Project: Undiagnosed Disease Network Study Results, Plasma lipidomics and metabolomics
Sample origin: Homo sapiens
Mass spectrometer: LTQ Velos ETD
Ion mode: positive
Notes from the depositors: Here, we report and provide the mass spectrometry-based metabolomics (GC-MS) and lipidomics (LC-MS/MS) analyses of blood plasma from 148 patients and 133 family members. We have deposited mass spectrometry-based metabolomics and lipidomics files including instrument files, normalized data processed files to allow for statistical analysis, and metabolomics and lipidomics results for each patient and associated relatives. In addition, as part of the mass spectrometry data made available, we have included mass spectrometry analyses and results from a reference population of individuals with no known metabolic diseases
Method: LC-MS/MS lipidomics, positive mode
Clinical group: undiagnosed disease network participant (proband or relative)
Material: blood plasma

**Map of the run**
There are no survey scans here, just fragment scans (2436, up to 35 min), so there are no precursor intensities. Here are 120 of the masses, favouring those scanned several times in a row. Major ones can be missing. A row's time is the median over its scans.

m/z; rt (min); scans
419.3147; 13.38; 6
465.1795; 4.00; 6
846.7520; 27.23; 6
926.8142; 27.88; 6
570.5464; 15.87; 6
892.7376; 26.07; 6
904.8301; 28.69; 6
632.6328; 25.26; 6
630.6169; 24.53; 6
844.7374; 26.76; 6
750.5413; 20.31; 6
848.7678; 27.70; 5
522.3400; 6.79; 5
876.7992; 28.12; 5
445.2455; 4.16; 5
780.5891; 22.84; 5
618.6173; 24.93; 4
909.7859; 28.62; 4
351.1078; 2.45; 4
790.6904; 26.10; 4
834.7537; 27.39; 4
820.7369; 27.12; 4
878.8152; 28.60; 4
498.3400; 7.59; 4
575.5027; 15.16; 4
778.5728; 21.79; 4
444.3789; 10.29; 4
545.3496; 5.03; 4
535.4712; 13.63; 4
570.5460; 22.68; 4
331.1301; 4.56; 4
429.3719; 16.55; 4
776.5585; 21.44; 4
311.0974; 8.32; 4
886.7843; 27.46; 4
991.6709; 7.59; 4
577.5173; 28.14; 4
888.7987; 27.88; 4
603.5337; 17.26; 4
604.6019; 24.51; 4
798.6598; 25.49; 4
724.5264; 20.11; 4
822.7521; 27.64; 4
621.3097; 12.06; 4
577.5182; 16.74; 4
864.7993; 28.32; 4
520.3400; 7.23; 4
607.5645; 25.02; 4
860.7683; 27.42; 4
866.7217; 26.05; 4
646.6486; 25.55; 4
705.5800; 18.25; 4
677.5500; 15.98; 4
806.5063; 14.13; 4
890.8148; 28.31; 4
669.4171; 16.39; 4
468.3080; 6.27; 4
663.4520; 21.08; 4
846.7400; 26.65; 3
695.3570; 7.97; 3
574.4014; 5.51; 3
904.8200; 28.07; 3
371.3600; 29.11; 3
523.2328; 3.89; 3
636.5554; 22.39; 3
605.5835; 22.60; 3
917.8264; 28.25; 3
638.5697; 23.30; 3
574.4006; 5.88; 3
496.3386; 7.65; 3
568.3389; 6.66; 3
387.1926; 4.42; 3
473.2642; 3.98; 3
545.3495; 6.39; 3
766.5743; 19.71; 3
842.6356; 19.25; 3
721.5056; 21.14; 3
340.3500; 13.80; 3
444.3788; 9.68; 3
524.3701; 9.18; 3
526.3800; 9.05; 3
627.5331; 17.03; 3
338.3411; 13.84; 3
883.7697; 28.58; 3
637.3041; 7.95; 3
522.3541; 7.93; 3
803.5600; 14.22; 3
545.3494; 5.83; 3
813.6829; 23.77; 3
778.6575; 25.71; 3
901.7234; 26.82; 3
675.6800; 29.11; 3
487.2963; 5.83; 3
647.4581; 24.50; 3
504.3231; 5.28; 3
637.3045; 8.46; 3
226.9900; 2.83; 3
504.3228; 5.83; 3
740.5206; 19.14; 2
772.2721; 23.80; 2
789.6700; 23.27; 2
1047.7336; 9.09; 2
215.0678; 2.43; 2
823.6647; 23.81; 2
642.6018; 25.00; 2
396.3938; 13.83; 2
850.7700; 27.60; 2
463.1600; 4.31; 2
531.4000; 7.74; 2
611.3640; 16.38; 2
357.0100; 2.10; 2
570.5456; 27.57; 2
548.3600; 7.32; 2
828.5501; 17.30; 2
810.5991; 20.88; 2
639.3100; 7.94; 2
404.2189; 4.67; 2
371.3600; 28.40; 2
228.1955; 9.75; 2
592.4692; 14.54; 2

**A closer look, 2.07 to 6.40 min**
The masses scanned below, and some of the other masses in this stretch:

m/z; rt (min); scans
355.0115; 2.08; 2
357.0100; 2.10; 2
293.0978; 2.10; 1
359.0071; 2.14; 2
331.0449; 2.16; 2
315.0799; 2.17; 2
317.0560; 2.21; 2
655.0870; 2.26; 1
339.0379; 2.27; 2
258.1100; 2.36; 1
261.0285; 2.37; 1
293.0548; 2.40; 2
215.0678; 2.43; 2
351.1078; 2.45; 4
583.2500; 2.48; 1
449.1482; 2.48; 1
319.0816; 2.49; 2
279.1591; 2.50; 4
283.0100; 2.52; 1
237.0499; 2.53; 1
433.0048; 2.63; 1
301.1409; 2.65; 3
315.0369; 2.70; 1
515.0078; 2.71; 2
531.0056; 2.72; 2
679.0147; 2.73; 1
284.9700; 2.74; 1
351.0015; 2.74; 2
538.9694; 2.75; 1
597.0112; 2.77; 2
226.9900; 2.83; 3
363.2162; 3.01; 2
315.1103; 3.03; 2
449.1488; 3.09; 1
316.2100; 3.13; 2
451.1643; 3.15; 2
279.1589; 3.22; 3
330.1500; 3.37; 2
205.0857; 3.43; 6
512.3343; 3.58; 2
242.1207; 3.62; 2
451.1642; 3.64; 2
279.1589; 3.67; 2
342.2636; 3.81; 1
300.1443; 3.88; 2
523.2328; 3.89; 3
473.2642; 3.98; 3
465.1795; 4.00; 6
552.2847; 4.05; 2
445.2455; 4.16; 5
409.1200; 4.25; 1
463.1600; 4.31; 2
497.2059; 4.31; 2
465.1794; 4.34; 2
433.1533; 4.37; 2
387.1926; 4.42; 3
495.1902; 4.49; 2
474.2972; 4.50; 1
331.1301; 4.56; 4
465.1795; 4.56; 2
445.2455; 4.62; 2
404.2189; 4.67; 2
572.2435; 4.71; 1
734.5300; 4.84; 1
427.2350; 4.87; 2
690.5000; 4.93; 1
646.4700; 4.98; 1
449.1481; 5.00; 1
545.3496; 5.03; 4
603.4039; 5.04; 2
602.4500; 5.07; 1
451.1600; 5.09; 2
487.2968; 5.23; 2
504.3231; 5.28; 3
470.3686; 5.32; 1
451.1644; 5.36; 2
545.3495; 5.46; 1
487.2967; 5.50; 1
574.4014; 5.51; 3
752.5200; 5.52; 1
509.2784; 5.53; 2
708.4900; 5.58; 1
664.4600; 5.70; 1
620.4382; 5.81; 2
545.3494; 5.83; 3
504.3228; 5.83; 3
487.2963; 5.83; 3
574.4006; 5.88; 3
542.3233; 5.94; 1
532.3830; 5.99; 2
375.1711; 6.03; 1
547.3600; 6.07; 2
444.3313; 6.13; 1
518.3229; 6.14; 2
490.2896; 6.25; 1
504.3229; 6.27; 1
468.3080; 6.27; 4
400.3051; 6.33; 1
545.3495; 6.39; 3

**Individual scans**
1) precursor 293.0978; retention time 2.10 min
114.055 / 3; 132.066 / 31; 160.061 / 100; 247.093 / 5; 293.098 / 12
Best structure, with high confidence: EDTA, O=C(O)CN(CCN(CC(=O)O)CC(=O)O)CC(=O)O (C10H16N2O8, [M+H]+).
Peak formulas, by exact mass: m/z 132.066 C5H10NO3+; m/z 160.061 C6H10NO4+ (*CCN(CC(=O)O)CC(=O)O); m/z 247.093 C9H15N2O6+ (loss of CH2O2); m/z 293.098 C10H17N2O8+ precursor
Candidates for C10H16N2O8 [M+H]+, with the chance of each: 0.94 EDTA, O=C(O)CN(CCN(CC(=O)O)CC(=O)O)CC(=O)O; 0.06 other

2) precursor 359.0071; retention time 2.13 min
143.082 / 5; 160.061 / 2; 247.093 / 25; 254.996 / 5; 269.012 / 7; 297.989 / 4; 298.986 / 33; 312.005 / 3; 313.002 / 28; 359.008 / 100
Precursor loses CH2O2 to 313.002, C2H4O2 to 298.986. Fragments with one fitting formula: 143.082 C6H11N2O2+. Formula: undetermined. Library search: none.

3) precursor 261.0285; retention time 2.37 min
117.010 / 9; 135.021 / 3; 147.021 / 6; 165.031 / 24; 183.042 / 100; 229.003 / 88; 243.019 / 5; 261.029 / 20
Likely metal adduct ion.

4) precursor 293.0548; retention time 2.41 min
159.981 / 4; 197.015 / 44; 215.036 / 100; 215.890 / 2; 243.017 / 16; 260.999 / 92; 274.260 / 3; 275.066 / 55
Likely inorganic or metal-containing ion. This scan alone may not settle the call.

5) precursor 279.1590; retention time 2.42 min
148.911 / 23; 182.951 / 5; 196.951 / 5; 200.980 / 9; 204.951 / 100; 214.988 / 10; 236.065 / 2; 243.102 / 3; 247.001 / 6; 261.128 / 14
Composition C16H23O4+; not identified further. This scan alone may not settle the call. Some main peaks are unassigned, so the spectrum may be mixed.

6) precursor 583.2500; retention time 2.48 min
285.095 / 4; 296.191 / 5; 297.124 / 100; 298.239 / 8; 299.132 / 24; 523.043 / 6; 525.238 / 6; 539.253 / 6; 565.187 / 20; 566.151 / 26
Best ion formula, uncertain: C30H40NaO10+. This scan alone may not settle the call.
Peak formulas, by exact mass: m/z 297.124 C20H18NaO+

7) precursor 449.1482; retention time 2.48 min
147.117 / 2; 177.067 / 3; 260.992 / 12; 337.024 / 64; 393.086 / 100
Precursor loses C4H8 to 393.086. Formula candidates: C19H31O8P2+, score 0.35; C24H27NaO5P+, score 0.13. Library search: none.

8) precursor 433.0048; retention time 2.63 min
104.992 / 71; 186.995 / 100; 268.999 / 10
Likely salt cluster ion: C10H15O10Na6+.

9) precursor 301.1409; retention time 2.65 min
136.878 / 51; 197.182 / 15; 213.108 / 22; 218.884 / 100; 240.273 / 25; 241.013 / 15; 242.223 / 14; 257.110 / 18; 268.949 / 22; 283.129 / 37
Best ion formula, uncertain: C16H22NaO4+. This ion alone may not settle the call. Some main peaks are unassigned, so the spectrum may be mixed.

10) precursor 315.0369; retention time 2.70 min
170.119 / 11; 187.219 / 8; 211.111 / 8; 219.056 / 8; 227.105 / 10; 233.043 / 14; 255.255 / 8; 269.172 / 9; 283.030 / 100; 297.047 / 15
Likely inorganic or metal-containing ion. This scan alone may not settle the call.

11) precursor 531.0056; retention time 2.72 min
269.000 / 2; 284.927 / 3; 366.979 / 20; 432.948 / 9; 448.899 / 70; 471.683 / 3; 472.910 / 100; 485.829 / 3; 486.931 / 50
Likely inorganic or metal-containing ion.

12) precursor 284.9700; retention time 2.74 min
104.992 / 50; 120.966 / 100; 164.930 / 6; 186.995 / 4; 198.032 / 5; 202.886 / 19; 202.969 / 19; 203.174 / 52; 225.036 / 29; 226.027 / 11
Likely inorganic or metal-containing ion. This scan alone may not settle the call.

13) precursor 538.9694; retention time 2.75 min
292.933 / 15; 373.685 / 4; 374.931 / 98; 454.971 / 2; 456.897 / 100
Likely inorganic or metal-containing ion.

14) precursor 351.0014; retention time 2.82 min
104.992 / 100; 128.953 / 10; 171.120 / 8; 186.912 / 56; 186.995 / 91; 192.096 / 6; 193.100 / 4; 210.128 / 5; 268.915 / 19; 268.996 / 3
Likely salt cluster ion: C8H12O8Na5+.

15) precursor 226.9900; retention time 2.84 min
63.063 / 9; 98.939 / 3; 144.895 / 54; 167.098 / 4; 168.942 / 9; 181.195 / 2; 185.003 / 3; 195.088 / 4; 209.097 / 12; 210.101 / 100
Likely inorganic or metal-containing ion. This scan alone may not settle the call.

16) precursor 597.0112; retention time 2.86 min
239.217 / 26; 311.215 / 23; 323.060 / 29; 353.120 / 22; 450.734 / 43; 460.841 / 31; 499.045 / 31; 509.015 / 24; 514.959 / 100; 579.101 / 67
Likely salt cluster ion: C14H21O14Na8+. This scan alone may not settle the call.

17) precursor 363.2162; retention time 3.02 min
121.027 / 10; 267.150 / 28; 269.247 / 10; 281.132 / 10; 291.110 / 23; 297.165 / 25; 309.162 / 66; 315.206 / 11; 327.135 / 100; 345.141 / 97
Composition C21H31O5+; not identified further. This scan alone may not settle the call. Some main peaks are unassigned, so the spectrum may be mixed.

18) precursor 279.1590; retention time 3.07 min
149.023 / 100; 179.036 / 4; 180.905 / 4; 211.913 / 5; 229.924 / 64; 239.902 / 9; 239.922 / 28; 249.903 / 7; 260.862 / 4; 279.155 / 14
Likely Dibutyl phthalate, CCCCOC(=O)c1ccccc1C(=O)OCCCC or a close isomer (C16H22O4, [M+H]+).
Peak formulas, by exact mass: m/z 149.023 C8H5O3+

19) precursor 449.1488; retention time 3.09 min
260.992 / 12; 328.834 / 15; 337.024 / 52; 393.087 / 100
Precursor loses C4H8 to 393.087. Formula candidates: C20H25N4O6S+, score 0.10. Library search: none.

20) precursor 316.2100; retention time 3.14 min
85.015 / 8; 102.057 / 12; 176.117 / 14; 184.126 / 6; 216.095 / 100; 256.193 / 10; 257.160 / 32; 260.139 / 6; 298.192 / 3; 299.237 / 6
Best ion formula, uncertain: C16H30NO5+. This scan alone may not settle the call. Some main peaks are unassigned, so the spectrum may be mixed.

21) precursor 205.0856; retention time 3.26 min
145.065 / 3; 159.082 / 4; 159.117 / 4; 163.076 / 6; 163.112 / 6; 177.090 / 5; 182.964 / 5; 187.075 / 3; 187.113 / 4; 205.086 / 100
Composition C12H13O3+; not identified further.

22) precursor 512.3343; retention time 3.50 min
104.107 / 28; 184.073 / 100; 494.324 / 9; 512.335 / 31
Tentatively the lipid LPC 16:0;O (C24H50NO8P, [M+H]+).
Peak formulas, by exact mass: m/z 104.107 C5H14NO+; m/z 184.073 C5H15NO4P+; m/z 494.324 C24H49NO7P+ (loss of H2O); m/z 512.335 C24H51NO8P+ precursor

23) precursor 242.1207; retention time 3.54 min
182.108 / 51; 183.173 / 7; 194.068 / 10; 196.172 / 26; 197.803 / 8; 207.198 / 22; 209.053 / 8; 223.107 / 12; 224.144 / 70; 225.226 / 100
Best ion formula, uncertain: C12H20NO2S+. This scan alone may not settle the call. Some main peaks are unassigned, so the spectrum may be mixed.

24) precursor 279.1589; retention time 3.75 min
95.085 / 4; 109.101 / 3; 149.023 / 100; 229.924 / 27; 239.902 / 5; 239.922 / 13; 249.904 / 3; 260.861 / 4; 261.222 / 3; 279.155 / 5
[M+H]+ of C16H22O4; a weak lead is Dibutyl phthalate, CCCCOC(=O)c1ccccc1C(=O)OCCCC or something close to it.
Peak formulas, by exact mass: m/z 149.023 C8H5O3+

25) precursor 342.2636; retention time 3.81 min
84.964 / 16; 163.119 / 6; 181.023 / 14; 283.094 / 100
Best ion formula, uncertain: C19H36NO4+. This scan alone may not settle the call. Some main peaks are unassigned, so the spectrum may be mixed.

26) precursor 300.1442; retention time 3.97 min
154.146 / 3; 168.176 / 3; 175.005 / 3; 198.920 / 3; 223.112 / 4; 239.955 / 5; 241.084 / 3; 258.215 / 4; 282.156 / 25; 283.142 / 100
Best ion formula, uncertain: C14H22NO6+. This scan alone may not settle the call.
Peak formulas, by exact mass: m/z 283.142 C14H21NO5+•

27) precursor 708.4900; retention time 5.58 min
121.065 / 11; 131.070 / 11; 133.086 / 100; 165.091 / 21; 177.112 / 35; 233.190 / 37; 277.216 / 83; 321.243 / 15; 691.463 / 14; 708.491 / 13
Likely formula C36H66O12 ([M+NH4]+, ion C36H70NO12+).
Peak formulas, by exact mass: m/z 121.065 C8H9O+; m/z 131.070 C6H11O3+; m/z 133.086 C6H13O3+; m/z 165.091 C10H13O2+; m/z 177.112 C8H17O4+; m/z 233.190 C16H25O+; m/z 277.216 C18H29O2+; m/z 321.243 C20H33O3+; m/z 691.463 C36H67O12+ (loss of NH3); m/z 708.491 C36H70NO12+ precursor
Candidates for C36H66O12 [M+NH4]+, with the chance of each: 0.44 Octoxynol-11, CC(C)(C)CC(C)(C)c1ccc(OCCOCCOCCOCCOCCOCCOCCOCCOCCOCCOCCO)cc1; 0.20 CCCCCCCCc1ccc(OCCOCCOCCOCCOCCOCCOCCOCCOCCOCCOCCO)cc1; 0.36 other

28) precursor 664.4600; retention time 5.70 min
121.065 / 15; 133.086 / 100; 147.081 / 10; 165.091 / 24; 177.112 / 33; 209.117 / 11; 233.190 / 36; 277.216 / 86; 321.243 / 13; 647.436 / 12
Likely formula C34H62O11 ([M+NH4]+, ion C34H66NO11+).
Peak formulas, by exact mass: m/z 121.065 C8H9O+; m/z 133.086 C6H13O3+; m/z 147.081 C10H11O+; m/z 165.091 C10H13O2+; m/z 177.112 C8H17O4+; m/z 209.117 C12H17O3+; m/z 233.190 C16H25O+; m/z 277.216 C18H29O2+; m/z 321.243 C20H33O3+; m/z 647.436 C34H63O11+ (loss of NH3)
Candidates for C34H62O11 [M+NH4]+, with the chance of each: 0.47 Oxtoxynol-10, CC(C)(C)CC(C)(C)c1ccc(OCCOCCOCCOCCOCCOCCOCCOCCOCCOCCO)cc1; 0.09 CCCCCCCCc1ccc(OCCOCCOCCOCCOCCOCCOCCOCCOCCOCCO)cc1; 0.03 CCCCCC(C)(C)c1ccc(OCCOCCOCCOCCOCCOCCOCCOCCOCCOCCO)cc1; 0.41 other

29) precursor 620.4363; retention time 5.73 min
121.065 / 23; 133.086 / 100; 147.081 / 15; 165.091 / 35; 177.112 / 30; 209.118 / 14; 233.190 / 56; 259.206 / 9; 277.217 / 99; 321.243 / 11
Likely formula C32H58O10 ([M+NH4]+, ion C32H62NO10+).
Peak formulas, by exact mass: m/z 121.065 C8H9O+; m/z 133.086 C6H13O3+; m/z 147.081 C10H11O+; m/z 165.091 C10H13O2+; m/z 177.112 C8H17O4+; m/z 209.118 C12H17O3+; m/z 233.190 C16H25O+; m/z 259.206 C18H27O+; m/z 277.217 C18H29O2+; m/z 321.243 C20H33O3+
Candidates for C32H58O10 [M+NH4]+, with the chance of each: 0.44 Igepal CA, CC(C)(C)CC(C)(C)c1ccc(OCCOCCOCCOCCOCCOCCOCCOCCOCCO)cc1; 0.14 CCCCCCCCc1ccc(OCCOCCOCCOCCOCCOCCOCCOCCOCCO)cc1; 0.42 other

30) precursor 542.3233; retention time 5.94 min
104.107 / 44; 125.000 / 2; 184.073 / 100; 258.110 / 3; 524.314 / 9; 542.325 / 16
Lipid: LPC 20:5 (C28H48NO7P, [M+H]+).
Peak formulas, by exact mass: m/z 104.107 C5H14NO+; m/z 184.073 C5H15NO4P+; m/z 524.314 C28H47NO6P+ (loss of H2O); m/z 542.325 C28H49NO7P+ precursor

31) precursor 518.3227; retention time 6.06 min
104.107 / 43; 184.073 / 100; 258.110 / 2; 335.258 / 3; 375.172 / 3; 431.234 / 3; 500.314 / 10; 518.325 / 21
[M+H]+ of LPC 18:3, C26H48NO7P (rule-based lipid annotation).
Peak formulas, by exact mass: m/z 104.107 C5H14NO+; m/z 184.073 C5H15NO4P+; m/z 500.314 C26H47NO6P+ (loss of H2O); m/z 518.325 C26H49NO7P+ precursor

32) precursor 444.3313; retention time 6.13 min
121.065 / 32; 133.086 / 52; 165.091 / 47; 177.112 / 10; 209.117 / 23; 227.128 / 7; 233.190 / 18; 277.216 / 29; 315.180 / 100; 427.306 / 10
[M+NH4]+ of C24H42O6, probably CC(C)(C)CC(C)(C)c1ccc(OCCOCCOCCOCCOCCO)cc1.
Peak formulas, by exact mass: m/z 121.065 C8H9O+; m/z 165.091 C10H13O2+; m/z 209.117 C12H17O3+; m/z 227.128 C12H19O4+; m/z 233.190 C16H25O+ (*CCOc1ccc(C(C)(C)CC(C)(C)C)cc1); m/z 315.180 C16H27O6+ (*c1ccc(OCCOCCOCCOCCOCCO)cc1); m/z 427.306 C24H43O6+ (loss of NH3)
Candidates for C24H42O6 [M+NH4]+, with the chance of each: 0.71 CC(C)(C)CC(C)(C)c1ccc(OCCOCCOCCOCCOCCO)cc1; 0.04 CCCCCC(C)(C)c1ccc(OCCOCCOCCOCCOCCO)cc1; 0.25 other

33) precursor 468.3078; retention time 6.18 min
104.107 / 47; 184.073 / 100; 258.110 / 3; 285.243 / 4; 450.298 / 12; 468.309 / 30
[M+H]+ of LPC 14:0, C22H46NO7P (rule-based lipid annotation).
Peak formulas, by exact mass: m/z 104.107 C5H14NO+; m/z 184.073 C5H15NO4P+; m/z 285.243 C17H33O3+; m/z 450.298 C22H45NO6P+ (loss of H2O); m/z 468.309 C22H47NO7P+ precursor

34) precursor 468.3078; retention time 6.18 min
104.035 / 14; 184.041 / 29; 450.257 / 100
Composition C22H47NO7P+; not identified further. This scan alone may not settle the call. Some main peaks are unassigned, so the spectrum may be mixed.

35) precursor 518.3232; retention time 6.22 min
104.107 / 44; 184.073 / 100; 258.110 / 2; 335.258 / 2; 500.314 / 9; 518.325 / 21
LPC 18:3, C26H48NO7P, [M+H]+; lysophosphatidylcholine by its class-specific fragments.
Peak formulas, by exact mass: m/z 104.107 C5H14NO+; m/z 184.073 C5H15NO4P+; m/z 500.314 C26H47NO6P+ (loss of H2O); m/z 518.325 C26H49NO7P+ precursor

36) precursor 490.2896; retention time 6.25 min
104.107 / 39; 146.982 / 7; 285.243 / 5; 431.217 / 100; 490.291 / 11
Elutes with scan 33, and the two masses fit one molecule, C22H46NO7P, as [M+H]+ there and [M+Na]+ here. Lipid LPC 14:0 (C22H46NO7P, [M+Na]+); chains and positions are not fixed.
Peak formulas, by exact mass: m/z 104.107 C5H14NO+; m/z 146.982 C2H5NaO4P+; m/z 285.243 C17H33O3+; m/z 431.217 C19H37NaO7P+ (loss of C3H9N); m/z 490.291 C22H46NNaO7P+ precursor

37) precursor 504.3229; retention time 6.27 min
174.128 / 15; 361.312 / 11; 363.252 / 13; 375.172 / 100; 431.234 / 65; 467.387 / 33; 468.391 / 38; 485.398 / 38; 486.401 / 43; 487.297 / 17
[M+NH4]+ of C29H43O4P; best candidate, uncertain: CC(C)(C)c1cc2c(c(C(C)(C)C)c1)OP(=O)(O)Oc1c(cc(C(C)(C)C)cc1C(C)(C)C)C2.

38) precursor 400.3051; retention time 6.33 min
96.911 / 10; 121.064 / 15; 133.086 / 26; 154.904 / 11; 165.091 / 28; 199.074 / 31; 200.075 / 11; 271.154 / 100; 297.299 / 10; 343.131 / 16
Best ion formula, uncertain: C22H42NO5+. This scan alone may not settle the call.
Peak formulas, by exact mass: m/z 121.064 C8H9O+; m/z 165.091 C10H13O2+; m/z 271.154 C14H23O5+

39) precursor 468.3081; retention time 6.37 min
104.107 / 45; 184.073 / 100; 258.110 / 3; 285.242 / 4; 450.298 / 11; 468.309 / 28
Lipid: LPC 14:0 (C22H46NO7P, [M+H]+).
Peak formulas, by exact mass: m/z 104.107 C5H14NO+; m/z 184.073 C5H15NO4P+; m/z 450.298 C22H45NO6P+ (loss of H2O); m/z 468.309 C22H47NO7P+ precursor

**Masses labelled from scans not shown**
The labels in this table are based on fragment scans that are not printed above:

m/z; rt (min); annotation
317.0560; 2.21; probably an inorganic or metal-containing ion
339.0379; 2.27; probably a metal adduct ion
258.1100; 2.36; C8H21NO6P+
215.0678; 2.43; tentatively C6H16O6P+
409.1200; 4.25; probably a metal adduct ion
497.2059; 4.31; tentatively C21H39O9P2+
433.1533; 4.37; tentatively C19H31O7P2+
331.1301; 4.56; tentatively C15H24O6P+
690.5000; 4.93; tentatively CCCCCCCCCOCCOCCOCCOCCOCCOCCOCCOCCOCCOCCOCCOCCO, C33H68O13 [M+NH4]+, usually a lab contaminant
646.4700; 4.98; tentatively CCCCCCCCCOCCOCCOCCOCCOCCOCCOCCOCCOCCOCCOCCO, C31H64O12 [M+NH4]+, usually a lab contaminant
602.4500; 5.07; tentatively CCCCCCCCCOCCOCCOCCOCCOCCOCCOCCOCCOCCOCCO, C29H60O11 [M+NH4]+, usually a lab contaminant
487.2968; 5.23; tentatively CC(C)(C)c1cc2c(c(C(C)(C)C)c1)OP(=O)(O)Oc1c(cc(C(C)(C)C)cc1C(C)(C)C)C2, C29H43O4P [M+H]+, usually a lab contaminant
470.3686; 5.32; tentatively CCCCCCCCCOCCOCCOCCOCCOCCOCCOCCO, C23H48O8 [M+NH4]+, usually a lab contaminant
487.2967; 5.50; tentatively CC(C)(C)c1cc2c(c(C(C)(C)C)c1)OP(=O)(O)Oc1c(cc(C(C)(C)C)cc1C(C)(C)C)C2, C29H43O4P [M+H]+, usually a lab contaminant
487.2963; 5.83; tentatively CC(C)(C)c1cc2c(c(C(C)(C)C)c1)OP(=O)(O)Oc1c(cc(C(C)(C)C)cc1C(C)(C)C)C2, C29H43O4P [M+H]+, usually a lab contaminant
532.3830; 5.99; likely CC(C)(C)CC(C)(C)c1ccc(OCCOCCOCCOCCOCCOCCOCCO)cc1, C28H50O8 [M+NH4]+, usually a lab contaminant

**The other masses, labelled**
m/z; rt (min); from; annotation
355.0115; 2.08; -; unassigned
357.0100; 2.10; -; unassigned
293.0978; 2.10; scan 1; EDTA, C10H16N2O8 [M+H]+, usually a lab contaminant
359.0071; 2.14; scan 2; unassigned
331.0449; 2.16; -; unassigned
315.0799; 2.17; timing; probably [M+Na]+ of the molecule that gives 293.0978 (EDTA), usually a lab contaminant
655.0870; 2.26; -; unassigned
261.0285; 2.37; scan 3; probably a metal adduct ion
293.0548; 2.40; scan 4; probably an inorganic or metal-containing ion
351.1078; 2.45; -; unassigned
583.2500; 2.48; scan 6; tentatively C30H40NaO10+
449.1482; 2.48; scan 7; unassigned
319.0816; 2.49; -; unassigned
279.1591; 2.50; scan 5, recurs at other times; probably C16H23O4+ (the spectrum may be mixed) (perhaps background, or a peak's tail)
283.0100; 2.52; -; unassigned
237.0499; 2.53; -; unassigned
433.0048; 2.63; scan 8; probably a salt cluster ion
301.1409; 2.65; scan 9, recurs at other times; tentatively C16H22NaO4+ (the spectrum may be mixed) (perhaps background, or a peak's tail)
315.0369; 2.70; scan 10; probably an inorganic or metal-containing ion
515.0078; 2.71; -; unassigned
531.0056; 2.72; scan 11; probably an inorganic or metal-containing ion
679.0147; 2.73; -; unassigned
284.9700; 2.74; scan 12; probably an inorganic or metal-containing ion
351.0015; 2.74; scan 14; probably a salt cluster ion
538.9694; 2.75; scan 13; probably an inorganic or metal-containing ion
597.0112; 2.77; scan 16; probably a salt cluster ion
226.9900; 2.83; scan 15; probably an inorganic or metal-containing ion
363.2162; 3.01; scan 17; probably C21H31O5+ (the spectrum may be mixed)
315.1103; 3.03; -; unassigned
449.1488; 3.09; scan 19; unassigned
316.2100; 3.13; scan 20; tentatively C16H30NO5+ (the spectrum may be mixed)
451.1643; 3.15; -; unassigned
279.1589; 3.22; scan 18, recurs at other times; likely Dibutyl phthalate or an isomer, C16H22O4 [M+H]+, usually a lab contaminant (perhaps background, or a peak's tail)
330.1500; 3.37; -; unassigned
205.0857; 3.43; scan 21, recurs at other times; probably C12H13O3+ (perhaps background, or a peak's tail)
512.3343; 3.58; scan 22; tentatively LPC 16:0;O, C24H50NO8P [M+H]+
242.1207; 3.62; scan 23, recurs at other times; tentatively C12H20NO2S+ (the spectrum may be mixed) (perhaps background, or a peak's tail)
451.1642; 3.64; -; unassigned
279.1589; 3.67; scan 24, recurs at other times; tentatively Dibutyl phthalate or an isomer, C16H22O4 [M+H]+, usually a lab contaminant (perhaps background, or a peak's tail)
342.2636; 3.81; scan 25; tentatively C19H36NO4+ (the spectrum may be mixed)
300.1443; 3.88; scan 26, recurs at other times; tentatively C14H22NO6+ (perhaps background, or a peak's tail)
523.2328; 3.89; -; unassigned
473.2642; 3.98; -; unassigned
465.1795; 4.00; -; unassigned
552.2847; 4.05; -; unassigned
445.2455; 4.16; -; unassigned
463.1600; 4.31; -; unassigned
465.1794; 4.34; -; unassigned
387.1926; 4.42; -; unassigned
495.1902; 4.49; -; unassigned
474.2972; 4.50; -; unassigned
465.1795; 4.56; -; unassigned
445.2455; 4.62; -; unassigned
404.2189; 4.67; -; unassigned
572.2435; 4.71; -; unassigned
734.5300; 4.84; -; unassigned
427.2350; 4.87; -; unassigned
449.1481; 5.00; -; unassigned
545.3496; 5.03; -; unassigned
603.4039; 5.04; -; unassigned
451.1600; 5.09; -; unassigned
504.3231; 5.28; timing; probably [M+NH4]+ of the molecule that gives 487.2968 (C29H43O4P), usually a lab contaminant
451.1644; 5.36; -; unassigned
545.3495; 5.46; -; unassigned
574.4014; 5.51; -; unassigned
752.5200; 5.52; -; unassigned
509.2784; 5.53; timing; probably [M+Na]+ of the molecule that gives 487.2967 (C29H43O4P), usually a lab contaminant
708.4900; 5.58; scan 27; probably C36H66O12 [M+NH4]+
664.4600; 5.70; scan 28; probably C34H62O11 [M+NH4]+
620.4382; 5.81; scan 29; probably C32H58O10 [M+NH4]+
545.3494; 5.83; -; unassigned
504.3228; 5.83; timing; probably [M+NH4]+ of the molecule that gives 487.2963 (C29H43O4P), usually a lab contaminant
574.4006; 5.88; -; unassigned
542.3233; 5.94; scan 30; LPC 20:5, C28H48NO7P [M+H]+
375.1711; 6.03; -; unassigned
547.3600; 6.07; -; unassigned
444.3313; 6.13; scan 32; likely CC(C)(C)CC(C)(C)c1ccc(OCCOCCOCCOCCOCCO)cc1, C24H42O6 [M+NH4]+, usually a lab contaminant
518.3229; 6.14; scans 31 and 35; LPC 18:3, C26H48NO7P [M+H]+
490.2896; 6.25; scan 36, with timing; probably [M+Na]+ of the molecule that gives 468.3080 (LPC 14:0)
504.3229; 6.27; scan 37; tentatively CC(C)(C)c1cc2c(c(C(C)(C)C)c1)OP(=O)(O)Oc1c(cc(C(C)(C)C)cc1C(C)(C)C)C2, C29H43O4P [M+NH4]+, usually a lab contaminant
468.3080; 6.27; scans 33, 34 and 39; LPC 14:0, C22H46NO7P [M+H]+
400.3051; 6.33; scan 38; tentatively C22H42NO5+
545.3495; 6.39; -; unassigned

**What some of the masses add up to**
- At 2.10 min, 2 masses probably come from one molecule, EDTA (C10H16N2O8), usually a lab contaminant: 293.0978 [M+H]+ and 315.0799 [M+Na]+.
- At 5.23 min, 2 masses probably come from one molecule, tentatively CC(C)(C)c1cc2c(c(C(C)(C)C)c1)OP(=O)(O)Oc1c(cc(C(C)(C)C)cc1C(C)(C)C)C2 (C29H43O4P), usually a lab contaminant: 487.2968 [M+H]+ and 504.3231 [M+NH4]+.
- At 5.50 min, 2 masses probably come from one molecule, tentatively CC(C)(C)c1cc2c(c(C(C)(C)C)c1)OP(=O)(O)Oc1c(cc(C(C)(C)C)cc1C(C)(C)C)C2 (C29H43O4P), usually a lab contaminant: 487.2967 [M+H]+ and 509.2784 [M+Na]+.
- At 5.83 min, 2 masses probably come from one molecule, tentatively CC(C)(C)c1cc2c(c(C(C)(C)C)c1)OP(=O)(O)Oc1c(cc(C(C)(C)C)cc1C(C)(C)C)C2 (C29H43O4P), usually a lab contaminant: 487.2963 [M+H]+ and 504.3228 [M+NH4]+.
- At 6.27 min, 2 masses probably come from one molecule, LPC 14:0 (C22H46NO7P): 468.3080 [M+H]+ and 490.2896 [M+Na]+.